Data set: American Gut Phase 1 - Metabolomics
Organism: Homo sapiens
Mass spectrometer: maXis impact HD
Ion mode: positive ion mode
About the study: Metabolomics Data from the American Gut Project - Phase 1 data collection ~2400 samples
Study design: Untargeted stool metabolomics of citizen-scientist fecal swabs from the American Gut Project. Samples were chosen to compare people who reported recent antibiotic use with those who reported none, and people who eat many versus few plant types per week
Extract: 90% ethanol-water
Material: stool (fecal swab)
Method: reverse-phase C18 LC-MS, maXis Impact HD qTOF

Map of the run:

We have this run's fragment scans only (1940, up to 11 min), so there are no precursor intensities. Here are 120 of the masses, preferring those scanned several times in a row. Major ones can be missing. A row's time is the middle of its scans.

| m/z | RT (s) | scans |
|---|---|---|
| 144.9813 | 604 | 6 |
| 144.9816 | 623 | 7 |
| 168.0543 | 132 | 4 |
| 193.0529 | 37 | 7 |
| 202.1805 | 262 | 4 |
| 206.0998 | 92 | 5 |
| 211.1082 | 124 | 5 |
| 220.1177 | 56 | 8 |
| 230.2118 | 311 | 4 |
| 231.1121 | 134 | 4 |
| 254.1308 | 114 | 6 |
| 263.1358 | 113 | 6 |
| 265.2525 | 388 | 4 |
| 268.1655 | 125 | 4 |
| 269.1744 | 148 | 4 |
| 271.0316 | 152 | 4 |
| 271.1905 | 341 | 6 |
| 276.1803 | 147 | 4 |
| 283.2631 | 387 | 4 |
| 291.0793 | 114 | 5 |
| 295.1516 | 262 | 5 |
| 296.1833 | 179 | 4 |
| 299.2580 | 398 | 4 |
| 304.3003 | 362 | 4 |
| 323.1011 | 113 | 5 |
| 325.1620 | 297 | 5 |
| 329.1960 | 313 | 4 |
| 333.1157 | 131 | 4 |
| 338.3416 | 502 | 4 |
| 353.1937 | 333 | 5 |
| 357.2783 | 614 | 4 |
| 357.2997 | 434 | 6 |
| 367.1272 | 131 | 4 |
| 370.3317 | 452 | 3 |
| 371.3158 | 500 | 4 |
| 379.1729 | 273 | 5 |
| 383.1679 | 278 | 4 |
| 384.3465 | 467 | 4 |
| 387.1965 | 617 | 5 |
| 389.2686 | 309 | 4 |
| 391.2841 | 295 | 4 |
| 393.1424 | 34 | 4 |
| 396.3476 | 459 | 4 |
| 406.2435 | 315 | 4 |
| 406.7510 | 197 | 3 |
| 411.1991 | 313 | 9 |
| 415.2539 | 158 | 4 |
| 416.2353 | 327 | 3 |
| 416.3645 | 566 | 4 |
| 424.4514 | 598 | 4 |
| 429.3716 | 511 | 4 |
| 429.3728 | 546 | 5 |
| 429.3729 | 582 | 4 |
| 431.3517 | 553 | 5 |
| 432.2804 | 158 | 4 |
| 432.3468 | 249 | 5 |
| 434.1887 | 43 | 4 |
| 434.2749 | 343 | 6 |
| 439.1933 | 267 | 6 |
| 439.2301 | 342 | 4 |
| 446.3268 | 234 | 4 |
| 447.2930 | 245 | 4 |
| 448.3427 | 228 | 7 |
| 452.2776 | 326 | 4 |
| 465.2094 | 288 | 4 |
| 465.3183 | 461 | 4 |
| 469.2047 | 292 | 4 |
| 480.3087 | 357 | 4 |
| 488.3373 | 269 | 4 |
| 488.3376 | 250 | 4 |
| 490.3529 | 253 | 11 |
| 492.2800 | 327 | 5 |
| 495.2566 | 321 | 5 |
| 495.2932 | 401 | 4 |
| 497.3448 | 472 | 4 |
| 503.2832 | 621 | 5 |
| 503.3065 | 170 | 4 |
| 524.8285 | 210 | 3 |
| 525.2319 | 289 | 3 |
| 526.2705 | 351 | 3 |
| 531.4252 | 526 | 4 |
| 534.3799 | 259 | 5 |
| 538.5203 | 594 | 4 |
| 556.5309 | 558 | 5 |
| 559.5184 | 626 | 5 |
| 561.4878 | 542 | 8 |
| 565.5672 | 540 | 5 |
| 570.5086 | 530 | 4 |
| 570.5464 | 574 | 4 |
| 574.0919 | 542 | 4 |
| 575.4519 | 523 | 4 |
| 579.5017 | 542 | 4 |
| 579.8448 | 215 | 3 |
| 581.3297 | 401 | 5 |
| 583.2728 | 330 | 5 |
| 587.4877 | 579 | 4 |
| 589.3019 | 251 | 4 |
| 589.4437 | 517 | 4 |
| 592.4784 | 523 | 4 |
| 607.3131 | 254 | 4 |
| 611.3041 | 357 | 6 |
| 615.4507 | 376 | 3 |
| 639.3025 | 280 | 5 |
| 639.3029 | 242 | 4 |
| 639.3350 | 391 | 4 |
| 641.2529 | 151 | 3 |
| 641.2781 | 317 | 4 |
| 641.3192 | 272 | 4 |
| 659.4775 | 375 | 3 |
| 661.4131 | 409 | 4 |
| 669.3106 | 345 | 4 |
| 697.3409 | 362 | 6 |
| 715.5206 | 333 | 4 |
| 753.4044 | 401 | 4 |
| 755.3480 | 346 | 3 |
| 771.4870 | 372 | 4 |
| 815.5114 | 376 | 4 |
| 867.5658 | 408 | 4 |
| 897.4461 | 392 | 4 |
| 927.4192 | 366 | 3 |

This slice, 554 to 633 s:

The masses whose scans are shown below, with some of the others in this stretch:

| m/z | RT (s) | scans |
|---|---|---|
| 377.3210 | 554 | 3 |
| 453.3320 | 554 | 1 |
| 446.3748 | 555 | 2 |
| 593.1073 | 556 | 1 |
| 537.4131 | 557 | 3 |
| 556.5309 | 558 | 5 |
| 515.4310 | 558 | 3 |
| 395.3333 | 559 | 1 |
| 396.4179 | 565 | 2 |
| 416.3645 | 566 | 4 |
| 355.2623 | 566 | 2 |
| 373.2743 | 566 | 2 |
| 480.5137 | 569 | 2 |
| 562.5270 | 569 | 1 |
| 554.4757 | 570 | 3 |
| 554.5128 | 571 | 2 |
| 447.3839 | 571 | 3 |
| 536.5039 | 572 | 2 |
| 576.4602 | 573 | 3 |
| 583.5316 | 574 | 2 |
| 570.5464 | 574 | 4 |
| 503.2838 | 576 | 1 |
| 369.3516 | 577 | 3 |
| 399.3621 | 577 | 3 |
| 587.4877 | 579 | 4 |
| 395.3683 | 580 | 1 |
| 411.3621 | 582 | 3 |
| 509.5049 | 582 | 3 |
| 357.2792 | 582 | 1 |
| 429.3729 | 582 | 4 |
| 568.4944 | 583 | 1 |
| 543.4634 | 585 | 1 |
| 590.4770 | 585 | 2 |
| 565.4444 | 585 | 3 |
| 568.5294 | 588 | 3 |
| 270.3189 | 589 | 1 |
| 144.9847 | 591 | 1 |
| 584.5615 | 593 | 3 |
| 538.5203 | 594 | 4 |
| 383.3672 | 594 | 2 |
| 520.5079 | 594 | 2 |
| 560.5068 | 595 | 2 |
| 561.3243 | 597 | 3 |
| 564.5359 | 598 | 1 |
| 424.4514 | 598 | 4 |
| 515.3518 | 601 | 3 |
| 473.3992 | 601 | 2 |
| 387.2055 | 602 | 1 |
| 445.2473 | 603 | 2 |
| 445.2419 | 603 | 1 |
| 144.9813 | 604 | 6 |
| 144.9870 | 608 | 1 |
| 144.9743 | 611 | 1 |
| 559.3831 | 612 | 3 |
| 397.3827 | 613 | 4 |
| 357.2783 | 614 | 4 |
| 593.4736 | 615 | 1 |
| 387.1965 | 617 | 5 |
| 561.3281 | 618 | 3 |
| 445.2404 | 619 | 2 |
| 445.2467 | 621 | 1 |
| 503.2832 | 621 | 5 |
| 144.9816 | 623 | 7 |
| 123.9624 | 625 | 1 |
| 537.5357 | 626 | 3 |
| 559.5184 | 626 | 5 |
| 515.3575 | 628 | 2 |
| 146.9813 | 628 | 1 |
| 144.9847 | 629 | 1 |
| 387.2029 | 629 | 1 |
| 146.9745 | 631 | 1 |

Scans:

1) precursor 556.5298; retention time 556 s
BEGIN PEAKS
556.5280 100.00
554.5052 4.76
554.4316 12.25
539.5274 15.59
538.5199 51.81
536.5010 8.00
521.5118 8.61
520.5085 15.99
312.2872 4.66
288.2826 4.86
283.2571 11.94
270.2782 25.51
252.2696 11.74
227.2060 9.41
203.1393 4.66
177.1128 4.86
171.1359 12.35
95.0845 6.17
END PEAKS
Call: Ion formula C34H70NO4+; adduct and structure open. Confidence 0.95.
Fragment ions:
- 252.2696 C17H34N+
- 270.2782 C17H36NO+
- 520.5085 C34H66NO2+
- 538.5199 C34H68NO3+
- 556.5280 C34H70NO4+ (precursor)

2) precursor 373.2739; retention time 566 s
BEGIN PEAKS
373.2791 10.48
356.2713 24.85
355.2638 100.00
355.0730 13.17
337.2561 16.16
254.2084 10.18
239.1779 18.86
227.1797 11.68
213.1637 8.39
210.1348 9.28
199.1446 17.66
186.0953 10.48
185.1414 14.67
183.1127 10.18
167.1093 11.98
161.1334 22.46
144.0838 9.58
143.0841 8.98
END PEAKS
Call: Ion formula C24H37O3+; adduct and structure open. Confidence 0.99. Class: Steroids and steroid derivatives.
Fragment ions:
- 161.1334 C12H17+
- 213.1637 C16H21+
- 227.1797 C17H23+
- 355.2638 C24H35O2+
- 356.2713 C24H36O2+•

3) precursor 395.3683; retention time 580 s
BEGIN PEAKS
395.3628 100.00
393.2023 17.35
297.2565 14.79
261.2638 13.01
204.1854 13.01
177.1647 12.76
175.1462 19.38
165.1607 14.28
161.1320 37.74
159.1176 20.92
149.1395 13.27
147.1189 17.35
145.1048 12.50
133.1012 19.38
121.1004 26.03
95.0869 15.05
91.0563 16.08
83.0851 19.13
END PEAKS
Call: Low-mass fragments fit 161.1320 C12H17+, 149.1395 C5H17N4O+, 133.1012 C10H13+, 83.0851 C6H11+.

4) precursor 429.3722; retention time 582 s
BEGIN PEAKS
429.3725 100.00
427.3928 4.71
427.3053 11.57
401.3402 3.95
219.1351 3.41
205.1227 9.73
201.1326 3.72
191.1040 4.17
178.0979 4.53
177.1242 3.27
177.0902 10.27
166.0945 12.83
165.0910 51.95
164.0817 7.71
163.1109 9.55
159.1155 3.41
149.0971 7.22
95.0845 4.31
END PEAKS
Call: Ion formula C29H49O2+; adduct and structure open. Confidence 0.99.
Fragment ions:
- 163.1109 C11H15O+
- 165.0910 C10H13O2+
- 177.0902 C11H13O2+
- 205.1227 C13H17O2+
- 401.3402 C27H45O2+
- 429.3725 C29H49O2+ (precursor)

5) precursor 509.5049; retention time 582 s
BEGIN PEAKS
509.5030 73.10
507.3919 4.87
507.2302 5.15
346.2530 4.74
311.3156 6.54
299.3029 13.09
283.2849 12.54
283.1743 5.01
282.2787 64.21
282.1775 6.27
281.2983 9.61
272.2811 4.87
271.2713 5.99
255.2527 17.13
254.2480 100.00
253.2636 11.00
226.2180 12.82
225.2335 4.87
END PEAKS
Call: Tentative composition C32H65N2O2+. This scan alone may not settle the call. Confidence 0.77.
Candidates for C32H64N2O2 [M+H]+, with the chance of each:
- N-[2-(tetradecanoylamino)ethyl]hexadecanamide, CCCCCCCCCCCCCCCC(=O)NCCNC(=O)CCCCCCCCCCCCC 0.11
- N-[4-(tetradecanoylamino)butyl]tetradecanamide, CCCCCCCCCCCCCC(=O)NCCCCNC(=O)CCCCCCCCCCCCC 0.03
- not listed 0.86
Fragment ions:
- 253.2636 C16H33N2+
- 254.2480 C16H32NO+
- 282.2787 C18H36NO+
- 509.5030 C32H65N2O2+ (precursor)

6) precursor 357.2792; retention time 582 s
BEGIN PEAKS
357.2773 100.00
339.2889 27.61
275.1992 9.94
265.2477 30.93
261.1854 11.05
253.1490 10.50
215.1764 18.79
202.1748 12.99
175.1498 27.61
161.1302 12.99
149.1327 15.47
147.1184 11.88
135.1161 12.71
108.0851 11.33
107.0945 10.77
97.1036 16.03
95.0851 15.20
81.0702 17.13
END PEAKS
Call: Tentative composition C24H37O2+.

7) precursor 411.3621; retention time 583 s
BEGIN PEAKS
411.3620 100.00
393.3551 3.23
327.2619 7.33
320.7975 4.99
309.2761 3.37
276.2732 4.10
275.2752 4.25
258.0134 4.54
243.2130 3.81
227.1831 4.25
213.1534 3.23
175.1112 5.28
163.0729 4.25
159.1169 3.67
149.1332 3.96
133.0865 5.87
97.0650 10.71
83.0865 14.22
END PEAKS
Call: Tentative composition C29H47O+.

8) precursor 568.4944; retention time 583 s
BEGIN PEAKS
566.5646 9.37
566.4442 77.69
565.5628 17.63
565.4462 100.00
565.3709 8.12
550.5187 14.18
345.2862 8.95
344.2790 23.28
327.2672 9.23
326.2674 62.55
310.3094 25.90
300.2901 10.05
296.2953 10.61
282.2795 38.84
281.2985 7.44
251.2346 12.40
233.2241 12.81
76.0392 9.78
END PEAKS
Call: Ion formula C34H66NO5+; adduct and structure open.

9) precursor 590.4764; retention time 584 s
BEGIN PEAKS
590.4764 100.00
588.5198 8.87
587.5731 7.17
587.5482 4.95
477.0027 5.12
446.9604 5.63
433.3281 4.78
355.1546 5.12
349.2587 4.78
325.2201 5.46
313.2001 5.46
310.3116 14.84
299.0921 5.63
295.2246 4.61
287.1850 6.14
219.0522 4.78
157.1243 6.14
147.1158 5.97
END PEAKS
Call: Tentative composition C34H65NNaO5+. This ion alone may not settle the call.

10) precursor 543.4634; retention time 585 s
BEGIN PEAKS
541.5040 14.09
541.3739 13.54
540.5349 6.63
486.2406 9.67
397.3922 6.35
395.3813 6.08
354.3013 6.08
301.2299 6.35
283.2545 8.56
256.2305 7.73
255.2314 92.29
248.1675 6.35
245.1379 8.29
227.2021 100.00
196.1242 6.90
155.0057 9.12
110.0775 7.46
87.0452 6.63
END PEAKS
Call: Tentative composition C32H63O6+. This scan alone may not settle the call.

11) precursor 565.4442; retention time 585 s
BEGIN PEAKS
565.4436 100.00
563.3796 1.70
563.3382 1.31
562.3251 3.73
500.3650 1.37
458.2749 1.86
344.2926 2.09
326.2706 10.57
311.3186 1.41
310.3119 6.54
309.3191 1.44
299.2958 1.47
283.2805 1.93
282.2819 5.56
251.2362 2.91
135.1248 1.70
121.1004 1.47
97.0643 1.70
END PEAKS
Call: Tentative composition C32H62NaO6+. This ion alone may not settle the call.

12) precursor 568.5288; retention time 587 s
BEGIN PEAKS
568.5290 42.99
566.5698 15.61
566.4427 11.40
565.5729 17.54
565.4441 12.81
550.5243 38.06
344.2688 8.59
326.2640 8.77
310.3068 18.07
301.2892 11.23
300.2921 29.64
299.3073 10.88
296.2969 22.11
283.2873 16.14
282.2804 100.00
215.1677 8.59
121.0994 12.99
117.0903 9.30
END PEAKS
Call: Tentative composition C35H70NO4+.

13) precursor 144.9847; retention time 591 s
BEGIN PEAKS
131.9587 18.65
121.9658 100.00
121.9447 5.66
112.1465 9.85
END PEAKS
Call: Reads as inorganic or metal-containing ion. This scan alone may not settle the call. Confidence 0.78.

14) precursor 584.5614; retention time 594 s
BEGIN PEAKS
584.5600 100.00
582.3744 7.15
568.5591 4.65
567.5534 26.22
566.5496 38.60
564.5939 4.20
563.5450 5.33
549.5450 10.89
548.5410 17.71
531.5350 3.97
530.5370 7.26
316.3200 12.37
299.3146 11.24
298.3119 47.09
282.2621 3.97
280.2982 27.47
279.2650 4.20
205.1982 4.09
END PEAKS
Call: Ion formula C36H74NO4+; adduct and structure open. This scan alone may not settle the call.

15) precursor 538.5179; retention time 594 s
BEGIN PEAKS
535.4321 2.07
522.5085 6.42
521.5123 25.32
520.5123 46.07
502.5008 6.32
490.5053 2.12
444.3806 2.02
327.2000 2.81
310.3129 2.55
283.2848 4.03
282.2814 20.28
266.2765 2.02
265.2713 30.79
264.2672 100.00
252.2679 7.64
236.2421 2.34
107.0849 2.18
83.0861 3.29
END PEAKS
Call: Ion formula C34H68NO3+; adduct and structure open. This scan alone may not settle the call.

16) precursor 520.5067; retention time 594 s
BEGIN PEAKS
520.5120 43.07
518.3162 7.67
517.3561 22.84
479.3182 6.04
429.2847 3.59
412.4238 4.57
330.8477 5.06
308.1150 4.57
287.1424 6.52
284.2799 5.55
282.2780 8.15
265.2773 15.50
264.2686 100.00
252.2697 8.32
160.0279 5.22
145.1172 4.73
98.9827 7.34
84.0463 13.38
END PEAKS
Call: Tentative composition C34H66NO2+. Confidence 0.56.
Fragment ions:
- 264.2686 C18H34N+
- 282.2780 C18H36NO+
- 520.5120 C34H66NO2+ (precursor)

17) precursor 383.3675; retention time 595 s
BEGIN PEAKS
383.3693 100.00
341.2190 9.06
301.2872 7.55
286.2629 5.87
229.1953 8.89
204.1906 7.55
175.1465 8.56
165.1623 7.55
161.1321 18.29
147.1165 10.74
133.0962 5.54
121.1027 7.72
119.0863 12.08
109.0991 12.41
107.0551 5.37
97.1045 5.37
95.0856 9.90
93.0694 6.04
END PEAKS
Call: Ion formula C28H47+; adduct and structure open.

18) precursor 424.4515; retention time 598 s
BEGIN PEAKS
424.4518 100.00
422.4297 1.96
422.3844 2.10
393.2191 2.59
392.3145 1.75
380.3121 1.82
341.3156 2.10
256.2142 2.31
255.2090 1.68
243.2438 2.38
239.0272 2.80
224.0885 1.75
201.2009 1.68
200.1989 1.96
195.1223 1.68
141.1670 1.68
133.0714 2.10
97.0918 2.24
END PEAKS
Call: Tentative composition C28H58NO+. This scan alone may not settle the call.

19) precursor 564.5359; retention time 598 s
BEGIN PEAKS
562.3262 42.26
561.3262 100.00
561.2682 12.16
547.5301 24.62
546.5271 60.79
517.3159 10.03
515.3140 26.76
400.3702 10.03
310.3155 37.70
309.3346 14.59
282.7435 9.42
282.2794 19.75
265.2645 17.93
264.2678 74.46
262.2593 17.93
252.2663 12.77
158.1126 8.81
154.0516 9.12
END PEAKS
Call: Cer 18:1;O2/18:1, C36H69NO3, [M+H]+; ceramide by its class-specific fragments. Double-bond positions are not determined.
Fragment ions:
- 264.2678 C18H34N+
- 282.2794 C18H36NO+

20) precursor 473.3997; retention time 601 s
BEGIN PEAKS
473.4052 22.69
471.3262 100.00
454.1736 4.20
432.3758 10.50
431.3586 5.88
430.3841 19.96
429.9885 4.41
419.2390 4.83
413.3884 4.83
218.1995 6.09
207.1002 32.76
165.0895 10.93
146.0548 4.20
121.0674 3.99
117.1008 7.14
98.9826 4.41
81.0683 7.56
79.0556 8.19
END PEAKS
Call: Tentative composition C31H53O3+.

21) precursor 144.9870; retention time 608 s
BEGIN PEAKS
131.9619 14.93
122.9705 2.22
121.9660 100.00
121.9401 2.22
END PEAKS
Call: Reads as inorganic or metal-containing ion. Confidence 0.80.

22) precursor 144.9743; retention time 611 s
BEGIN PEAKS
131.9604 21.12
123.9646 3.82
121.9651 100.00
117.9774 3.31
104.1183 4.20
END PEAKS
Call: Reads as inorganic or metal-containing ion. Confidence 0.80.

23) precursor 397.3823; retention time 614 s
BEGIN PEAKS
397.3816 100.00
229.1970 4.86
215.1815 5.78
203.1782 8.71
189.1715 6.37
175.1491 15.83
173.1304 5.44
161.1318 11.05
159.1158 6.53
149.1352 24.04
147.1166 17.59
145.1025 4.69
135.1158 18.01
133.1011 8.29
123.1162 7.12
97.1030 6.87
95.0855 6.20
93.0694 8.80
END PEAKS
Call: Tentative composition C29H49+.

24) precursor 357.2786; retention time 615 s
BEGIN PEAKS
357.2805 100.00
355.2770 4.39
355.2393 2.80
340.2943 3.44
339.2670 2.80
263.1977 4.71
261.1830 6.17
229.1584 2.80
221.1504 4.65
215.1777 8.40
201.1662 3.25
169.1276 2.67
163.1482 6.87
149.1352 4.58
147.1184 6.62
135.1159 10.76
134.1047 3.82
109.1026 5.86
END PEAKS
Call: Ion formula C24H37O2+; adduct and structure open.

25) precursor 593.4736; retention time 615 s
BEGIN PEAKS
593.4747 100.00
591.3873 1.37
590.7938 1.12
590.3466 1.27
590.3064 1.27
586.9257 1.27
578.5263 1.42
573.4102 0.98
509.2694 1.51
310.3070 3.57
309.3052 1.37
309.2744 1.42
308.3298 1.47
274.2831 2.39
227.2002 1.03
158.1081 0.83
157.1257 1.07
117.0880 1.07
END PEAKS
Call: Tentative composition C34H66NaO6+. This ion alone may not settle the call.

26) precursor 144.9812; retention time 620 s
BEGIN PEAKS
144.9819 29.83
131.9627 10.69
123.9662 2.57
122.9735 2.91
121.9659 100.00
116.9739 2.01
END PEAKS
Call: Reads as inorganic or metal-containing ion. Confidence 0.80.

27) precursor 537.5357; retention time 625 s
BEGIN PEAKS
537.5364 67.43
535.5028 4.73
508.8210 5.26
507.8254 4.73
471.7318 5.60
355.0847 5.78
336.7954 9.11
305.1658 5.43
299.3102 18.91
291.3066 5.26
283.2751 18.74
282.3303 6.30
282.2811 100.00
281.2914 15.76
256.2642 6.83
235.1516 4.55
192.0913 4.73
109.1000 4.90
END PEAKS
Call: Likely formula C34H68N2O2 ([M+H]+, ion C34H69N2O2+).

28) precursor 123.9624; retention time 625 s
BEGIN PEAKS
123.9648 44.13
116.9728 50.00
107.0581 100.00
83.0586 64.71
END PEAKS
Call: Reads as inorganic or metal-containing ion. This scan alone may not settle the call. Confidence 0.77.

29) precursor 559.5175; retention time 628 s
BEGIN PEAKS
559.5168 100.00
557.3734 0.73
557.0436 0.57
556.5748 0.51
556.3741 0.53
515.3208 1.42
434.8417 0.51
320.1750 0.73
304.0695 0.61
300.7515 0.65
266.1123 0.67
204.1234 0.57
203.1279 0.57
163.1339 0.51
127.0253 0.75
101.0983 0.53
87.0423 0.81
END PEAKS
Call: Elutes with scan 27, and the two masses fit one molecule, C34H68N2O2, as [M+H]+ there and [M+Na]+ here. That would make the ion C34H68N2NaO2+.

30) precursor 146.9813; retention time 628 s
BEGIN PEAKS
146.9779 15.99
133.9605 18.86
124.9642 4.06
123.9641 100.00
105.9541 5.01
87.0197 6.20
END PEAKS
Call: Reads as inorganic or metal-containing ion. Confidence 0.80.

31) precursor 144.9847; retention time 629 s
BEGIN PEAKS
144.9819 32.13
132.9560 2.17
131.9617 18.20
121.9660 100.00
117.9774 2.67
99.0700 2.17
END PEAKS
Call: Reads as inorganic or metal-containing ion. This scan alone may not settle the call. Confidence 0.78.

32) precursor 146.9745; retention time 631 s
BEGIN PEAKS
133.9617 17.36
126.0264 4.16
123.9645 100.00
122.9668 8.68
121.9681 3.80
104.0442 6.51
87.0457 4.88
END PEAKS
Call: Reads as inorganic or metal-containing ion. Confidence 0.80.

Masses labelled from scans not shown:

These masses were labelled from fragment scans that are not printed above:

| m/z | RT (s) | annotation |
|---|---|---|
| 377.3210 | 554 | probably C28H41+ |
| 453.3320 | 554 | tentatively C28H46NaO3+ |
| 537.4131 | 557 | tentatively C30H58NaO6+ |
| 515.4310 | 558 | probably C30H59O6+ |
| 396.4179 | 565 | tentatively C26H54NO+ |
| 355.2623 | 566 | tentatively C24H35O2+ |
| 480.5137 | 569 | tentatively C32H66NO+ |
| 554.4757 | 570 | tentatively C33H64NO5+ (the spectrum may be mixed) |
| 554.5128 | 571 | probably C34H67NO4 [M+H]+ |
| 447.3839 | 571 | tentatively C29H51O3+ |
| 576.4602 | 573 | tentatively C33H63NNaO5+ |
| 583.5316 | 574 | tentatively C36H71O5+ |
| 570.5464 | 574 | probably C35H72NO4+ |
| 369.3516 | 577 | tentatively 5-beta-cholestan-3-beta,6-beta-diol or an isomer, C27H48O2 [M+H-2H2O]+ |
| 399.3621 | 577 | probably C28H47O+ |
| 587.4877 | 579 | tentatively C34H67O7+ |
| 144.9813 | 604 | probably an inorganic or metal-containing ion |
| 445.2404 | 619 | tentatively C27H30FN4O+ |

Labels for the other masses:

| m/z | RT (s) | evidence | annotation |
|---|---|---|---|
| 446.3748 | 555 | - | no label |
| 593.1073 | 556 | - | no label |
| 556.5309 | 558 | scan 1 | C34H70NO4+ |
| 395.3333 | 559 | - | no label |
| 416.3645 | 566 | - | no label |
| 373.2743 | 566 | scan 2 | C24H37O3+ |
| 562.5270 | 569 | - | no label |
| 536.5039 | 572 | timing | probably [M+H-H2O]+ of the molecule that gives 554.5128 (C34H67NO4) |
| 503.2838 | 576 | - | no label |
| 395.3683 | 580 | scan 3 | no label |
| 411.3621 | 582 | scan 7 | tentatively C29H47O+ |
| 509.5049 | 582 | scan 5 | tentatively C32H65N2O2+ |
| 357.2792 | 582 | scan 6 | tentatively C24H37O2+ |
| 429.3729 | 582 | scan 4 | C29H49O2+ |
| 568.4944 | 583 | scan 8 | probably C34H66NO5+ |
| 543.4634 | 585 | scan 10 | tentatively C32H63O6+ |
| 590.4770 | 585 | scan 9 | tentatively C34H65NNaO5+ |
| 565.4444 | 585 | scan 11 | tentatively C32H62NaO6+ |
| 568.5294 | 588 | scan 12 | tentatively C35H70NO4+ |
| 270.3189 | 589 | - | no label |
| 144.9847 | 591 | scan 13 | probably an inorganic or metal-containing ion |
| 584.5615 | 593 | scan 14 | probably C36H74NO4+ |
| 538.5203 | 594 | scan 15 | probably C34H68NO3+ |
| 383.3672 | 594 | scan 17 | probably C28H47+ |
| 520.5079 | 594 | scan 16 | tentatively C34H66NO2+ |
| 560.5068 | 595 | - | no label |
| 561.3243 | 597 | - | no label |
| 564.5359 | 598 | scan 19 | Cer 18:1;O2/18:1, C36H69NO3 [M+H]+ |
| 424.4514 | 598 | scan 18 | tentatively C28H58NO+ |
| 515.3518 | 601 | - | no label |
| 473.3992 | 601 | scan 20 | tentatively C31H53O3+ |
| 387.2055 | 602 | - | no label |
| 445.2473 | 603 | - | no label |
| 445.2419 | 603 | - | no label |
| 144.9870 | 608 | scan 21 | probably an inorganic or metal-containing ion |
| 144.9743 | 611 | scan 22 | probably an inorganic or metal-containing ion |
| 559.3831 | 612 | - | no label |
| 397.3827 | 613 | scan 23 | tentatively C29H49+ |
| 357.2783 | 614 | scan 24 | probably C24H37O2+ |
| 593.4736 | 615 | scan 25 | tentatively C34H66NaO6+ |
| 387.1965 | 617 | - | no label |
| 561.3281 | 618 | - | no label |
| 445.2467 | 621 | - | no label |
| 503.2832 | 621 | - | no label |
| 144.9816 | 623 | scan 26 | probably an inorganic or metal-containing ion |
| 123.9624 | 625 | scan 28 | probably an inorganic or metal-containing ion |
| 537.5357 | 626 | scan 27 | probably C34H68N2O2 [M+H]+ |
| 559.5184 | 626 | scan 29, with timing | probably [M+Na]+ of the molecule that gives 537.5357 (C34H68N2O2) |
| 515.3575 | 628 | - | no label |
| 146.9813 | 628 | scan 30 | probably an inorganic or metal-containing ion |
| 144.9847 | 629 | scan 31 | probably an inorganic or metal-containing ion |
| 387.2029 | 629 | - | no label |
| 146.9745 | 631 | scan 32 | probably an inorganic or metal-containing ion |

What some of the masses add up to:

- At 571 s, 2 masses probably come from one molecule, C34H67NO4: 554.5128 [M+H]+ and 536.5039 [M+H-H2O]+.
- At 626 s, 2 masses probably come from one molecule, C34H68N2O2: 537.5357 [M+H]+ and 559.5184 [M+Na]+.